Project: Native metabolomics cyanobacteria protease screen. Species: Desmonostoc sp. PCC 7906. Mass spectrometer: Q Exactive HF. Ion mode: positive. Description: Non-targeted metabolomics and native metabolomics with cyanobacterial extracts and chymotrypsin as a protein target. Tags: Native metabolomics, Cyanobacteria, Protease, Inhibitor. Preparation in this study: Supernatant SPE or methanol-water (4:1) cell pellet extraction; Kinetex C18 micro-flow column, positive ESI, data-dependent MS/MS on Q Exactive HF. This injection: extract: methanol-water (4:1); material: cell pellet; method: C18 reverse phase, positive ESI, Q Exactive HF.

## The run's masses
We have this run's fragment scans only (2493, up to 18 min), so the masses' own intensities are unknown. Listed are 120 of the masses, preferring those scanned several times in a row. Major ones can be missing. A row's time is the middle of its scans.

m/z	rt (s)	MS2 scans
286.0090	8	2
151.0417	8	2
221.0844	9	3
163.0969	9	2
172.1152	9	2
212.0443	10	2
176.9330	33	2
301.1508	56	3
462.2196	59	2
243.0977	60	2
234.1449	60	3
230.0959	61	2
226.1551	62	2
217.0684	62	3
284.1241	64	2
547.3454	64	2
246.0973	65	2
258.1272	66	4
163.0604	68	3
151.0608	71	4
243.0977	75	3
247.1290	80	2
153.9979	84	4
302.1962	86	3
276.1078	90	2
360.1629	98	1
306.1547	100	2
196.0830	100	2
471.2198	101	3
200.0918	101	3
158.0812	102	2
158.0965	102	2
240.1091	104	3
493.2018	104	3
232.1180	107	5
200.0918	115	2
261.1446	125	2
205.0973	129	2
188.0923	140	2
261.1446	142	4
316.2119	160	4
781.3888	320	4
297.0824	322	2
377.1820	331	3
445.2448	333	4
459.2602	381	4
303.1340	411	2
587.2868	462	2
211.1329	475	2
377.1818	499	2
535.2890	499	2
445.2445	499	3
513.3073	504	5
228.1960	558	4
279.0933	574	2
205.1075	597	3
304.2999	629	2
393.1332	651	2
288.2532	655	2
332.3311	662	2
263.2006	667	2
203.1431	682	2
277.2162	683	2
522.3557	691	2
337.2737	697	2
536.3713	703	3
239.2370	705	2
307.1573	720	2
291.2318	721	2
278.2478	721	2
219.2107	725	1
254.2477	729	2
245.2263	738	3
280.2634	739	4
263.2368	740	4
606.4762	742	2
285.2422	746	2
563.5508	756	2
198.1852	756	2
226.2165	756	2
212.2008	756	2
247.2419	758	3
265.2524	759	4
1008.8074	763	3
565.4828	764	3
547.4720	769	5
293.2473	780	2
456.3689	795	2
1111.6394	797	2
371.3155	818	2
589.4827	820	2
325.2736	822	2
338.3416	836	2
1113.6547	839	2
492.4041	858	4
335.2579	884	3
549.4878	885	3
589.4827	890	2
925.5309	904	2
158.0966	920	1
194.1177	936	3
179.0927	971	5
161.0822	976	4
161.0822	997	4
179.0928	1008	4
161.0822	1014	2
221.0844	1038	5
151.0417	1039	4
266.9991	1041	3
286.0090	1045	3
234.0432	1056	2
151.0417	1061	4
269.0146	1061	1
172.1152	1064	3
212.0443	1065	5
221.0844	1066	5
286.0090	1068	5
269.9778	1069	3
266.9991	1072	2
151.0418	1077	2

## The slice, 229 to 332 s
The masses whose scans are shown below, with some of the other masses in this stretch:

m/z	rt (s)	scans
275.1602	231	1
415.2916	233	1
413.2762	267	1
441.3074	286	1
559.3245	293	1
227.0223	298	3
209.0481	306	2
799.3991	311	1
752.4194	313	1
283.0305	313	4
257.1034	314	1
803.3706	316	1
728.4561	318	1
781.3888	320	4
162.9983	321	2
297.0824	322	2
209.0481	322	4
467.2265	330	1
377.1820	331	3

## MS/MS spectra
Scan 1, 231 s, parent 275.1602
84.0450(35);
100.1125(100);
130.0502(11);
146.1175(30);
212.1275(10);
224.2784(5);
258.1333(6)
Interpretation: Peaks explained: 146.1175 C7H16NO2+, 100.1125 C6H14N+, 84.0450 C4H6NO+. C12H23N2O5+; most likely C12H22N2O5 as [M+H]+. No structure assigned. Estimated probability 0.99. Likely class: Carboxylic acids and derivatives.
Structure candidates for C12H22N2O5 [M+H]+, most likely first:
- 0.11 CCCCCC(NC(=O)CCC(N)C(=O)O)C(=O)O (in silico)
- 0.89 something else

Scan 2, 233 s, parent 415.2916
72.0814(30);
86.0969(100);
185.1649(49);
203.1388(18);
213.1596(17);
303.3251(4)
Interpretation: Peaks explained: 203.1388 C9H19N2O3+, 185.1649 C10H21N2O+, 86.0969 C5H12N+, 72.0814 C4H10N+. C20H39N4O5+; most likely C20H38N4O5 as [M+H]+. No structure assigned. Estimated probability 0.99. Likely class: Polypeptides.

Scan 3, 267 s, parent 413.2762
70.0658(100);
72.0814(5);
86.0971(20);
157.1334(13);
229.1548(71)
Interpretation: Fragment formulas: 229.1548 C11H21N2O3+, 70.0658 C4H8N+. C20H37N4O5+; most likely C20H36N4O5 as [M+H]+. No structure assigned. Estimated probability 0.98. Likely class: Polypeptides.

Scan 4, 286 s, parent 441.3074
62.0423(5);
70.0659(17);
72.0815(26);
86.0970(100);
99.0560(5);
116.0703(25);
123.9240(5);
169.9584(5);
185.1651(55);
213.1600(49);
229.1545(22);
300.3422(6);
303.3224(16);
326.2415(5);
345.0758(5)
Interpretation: Fragments: 213.1600 C11H21N2O2+, 185.1651 C10H21N2O+, 86.0970 C5H12N+. C22H41N4O5+; most likely C22H40N4O5 as [M+H]+. No structure assigned. Estimated probability 0.97.

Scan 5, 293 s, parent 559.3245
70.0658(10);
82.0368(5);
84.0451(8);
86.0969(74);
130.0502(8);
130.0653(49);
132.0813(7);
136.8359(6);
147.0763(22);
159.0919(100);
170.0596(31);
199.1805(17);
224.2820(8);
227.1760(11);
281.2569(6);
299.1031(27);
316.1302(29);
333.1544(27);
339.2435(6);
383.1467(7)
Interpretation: Fragment formulas: 316.1302 C16H18N3O4+, 159.0919 C10H11N2+, 130.0653 C9H8N+, 86.0969 C5H12N+. Best ion formula, uncertain: C28H43N6O6+. Estimated probability 0.56.

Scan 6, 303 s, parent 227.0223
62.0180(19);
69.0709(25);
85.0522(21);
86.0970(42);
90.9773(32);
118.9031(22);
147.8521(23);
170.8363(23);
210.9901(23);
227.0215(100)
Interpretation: Likely inorganic or metal-containing ion. A better scan would help confirm this. Estimated probability 0.78.

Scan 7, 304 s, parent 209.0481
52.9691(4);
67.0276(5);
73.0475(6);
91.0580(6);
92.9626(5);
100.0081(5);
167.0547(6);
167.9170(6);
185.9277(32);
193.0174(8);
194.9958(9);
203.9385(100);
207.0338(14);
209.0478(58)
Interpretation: Likely inorganic or metal-containing ion. A better scan would help confirm this. Estimated probability 0.78.

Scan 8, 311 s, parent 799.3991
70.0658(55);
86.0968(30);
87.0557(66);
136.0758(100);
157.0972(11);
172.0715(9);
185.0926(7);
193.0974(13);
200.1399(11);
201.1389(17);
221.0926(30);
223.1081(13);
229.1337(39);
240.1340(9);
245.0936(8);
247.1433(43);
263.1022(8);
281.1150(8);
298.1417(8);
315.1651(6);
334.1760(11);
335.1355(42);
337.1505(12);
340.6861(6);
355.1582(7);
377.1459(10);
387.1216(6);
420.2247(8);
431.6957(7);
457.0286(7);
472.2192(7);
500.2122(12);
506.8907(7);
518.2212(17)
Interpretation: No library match. Formula: undetermined. Small ions: 157.0972 C7H13N2O2+, 136.0758 C8H10NO+, 87.0557 C3H7N2O+, 86.0968 C5H12N+, 70.0658 C4H8N+. Often a marker: 136.0758 (tyrosine immonium), 86.0968 (leucine or isoleucine immonium), 70.0658 (proline immonium); isomers are possible.

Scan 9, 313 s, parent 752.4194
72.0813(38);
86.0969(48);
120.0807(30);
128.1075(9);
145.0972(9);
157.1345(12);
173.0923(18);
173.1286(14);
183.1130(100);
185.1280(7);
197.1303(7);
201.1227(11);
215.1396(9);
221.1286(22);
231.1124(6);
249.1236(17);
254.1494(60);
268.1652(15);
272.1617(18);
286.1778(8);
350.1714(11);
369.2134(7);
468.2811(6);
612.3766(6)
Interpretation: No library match. Formula: undetermined. Small ions: 173.1286 C8H17N2O2+, 173.0923 C7H13N2O3+, 120.0807 C8H10N+, 86.0969 C5H12N+, 72.0813 C4H10N+. Often a marker: 120.0807 (phenylalanine immonium), 86.0969 (leucine or isoleucine immonium); isomers are possible.

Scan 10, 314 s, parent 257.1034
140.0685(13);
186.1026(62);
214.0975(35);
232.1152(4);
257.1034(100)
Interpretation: Likely Lumiflavin, Cc1cc2nc3c(O)nc(=O)nc-3n(C)c2cc1C (C13H12N4O2, [M+H]+). Estimated probability 0.81. Likely class: Pteridines and derivatives.
Structure candidates for C13H12N4O2 [M+H]+, most likely first:
- 0.81 Lumiflavin, Cc1cc2nc3c(O)nc(=O)nc-3n(C)c2cc1C
- 0.19 something else

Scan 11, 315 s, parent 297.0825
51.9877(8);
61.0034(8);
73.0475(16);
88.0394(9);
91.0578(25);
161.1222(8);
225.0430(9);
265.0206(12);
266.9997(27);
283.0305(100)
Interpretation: Probably not a sample metabolite as such: iron adduct ion, FeC10H25O4S+. Estimated probability 0.68.

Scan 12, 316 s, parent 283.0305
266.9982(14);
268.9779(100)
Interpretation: Likely inorganic or metal-containing ion. Estimated probability 0.80.

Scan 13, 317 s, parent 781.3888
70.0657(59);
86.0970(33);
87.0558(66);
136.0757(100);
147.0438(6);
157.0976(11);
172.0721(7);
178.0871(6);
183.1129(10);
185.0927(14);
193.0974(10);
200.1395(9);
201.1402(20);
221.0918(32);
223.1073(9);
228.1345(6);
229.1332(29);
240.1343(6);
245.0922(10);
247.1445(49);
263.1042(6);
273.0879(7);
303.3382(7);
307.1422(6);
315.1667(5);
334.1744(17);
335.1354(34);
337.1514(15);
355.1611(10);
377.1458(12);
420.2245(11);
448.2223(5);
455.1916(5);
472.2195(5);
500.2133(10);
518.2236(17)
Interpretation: Best ion formula, uncertain: C38H53N8O10+. Estimated probability 0.65.

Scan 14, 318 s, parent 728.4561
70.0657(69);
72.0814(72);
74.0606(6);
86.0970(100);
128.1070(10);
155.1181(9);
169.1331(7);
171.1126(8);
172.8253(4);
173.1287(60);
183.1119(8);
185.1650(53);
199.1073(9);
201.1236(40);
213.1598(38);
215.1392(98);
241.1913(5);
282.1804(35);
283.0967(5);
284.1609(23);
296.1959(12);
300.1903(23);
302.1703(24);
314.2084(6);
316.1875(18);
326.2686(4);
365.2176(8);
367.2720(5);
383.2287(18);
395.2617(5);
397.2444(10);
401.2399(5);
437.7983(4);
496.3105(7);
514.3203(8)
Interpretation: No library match. Formula: undetermined. Small ions: 173.1287 C8H17N2O2+, 128.1070 C7H14NO+, 86.0970 C5H12N+, 72.0814 C4H10N+, 70.0657 C4H8N+. Often a marker: 86.0970 (leucine or isoleucine immonium), 70.0657 (proline immonium); isomers are possible.

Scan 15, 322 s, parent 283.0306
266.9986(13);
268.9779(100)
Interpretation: Likely inorganic or metal-containing ion. Estimated probability 0.80.

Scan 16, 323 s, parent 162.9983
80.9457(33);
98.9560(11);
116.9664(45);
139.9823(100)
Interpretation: Likely inorganic or metal-containing ion. Estimated probability 0.80.

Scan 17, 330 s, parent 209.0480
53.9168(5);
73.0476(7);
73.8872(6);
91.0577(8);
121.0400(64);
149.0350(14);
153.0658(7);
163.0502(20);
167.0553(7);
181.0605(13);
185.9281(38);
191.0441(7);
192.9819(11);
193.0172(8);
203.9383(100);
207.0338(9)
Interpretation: Likely inorganic or metal-containing ion. A better scan would help confirm this. Estimated probability 0.78.

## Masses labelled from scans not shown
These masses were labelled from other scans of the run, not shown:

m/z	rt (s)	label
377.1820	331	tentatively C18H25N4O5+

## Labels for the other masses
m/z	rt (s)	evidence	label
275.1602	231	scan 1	probably C12H22N2O5 [M+H]+
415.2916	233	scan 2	probably C20H38N4O5 [M+H]+
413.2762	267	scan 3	probably C20H36N4O5 [M+H]+
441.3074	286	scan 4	probably C22H40N4O5 [M+H]+
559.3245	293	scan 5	tentatively C28H43N6O6+
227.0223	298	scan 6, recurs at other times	probably an inorganic or metal-containing ion (perhaps background, or a peak's tail)
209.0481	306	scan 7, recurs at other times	probably an inorganic or metal-containing ion (perhaps background, or a peak's tail)
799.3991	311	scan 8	no label
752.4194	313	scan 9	no label
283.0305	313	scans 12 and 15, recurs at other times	probably an inorganic or metal-containing ion (perhaps background, or a peak's tail)
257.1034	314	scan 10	likely Lumiflavin, C13H12N4O2 [M+H]+
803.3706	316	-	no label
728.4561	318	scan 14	no label
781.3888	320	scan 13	tentatively C38H53N8O10+
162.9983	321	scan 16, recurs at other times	probably an inorganic or metal-containing ion (perhaps background, or a peak's tail)
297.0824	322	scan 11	probably an iron adduct ion
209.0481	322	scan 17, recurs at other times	probably an inorganic or metal-containing ion (perhaps background, or a peak's tail)
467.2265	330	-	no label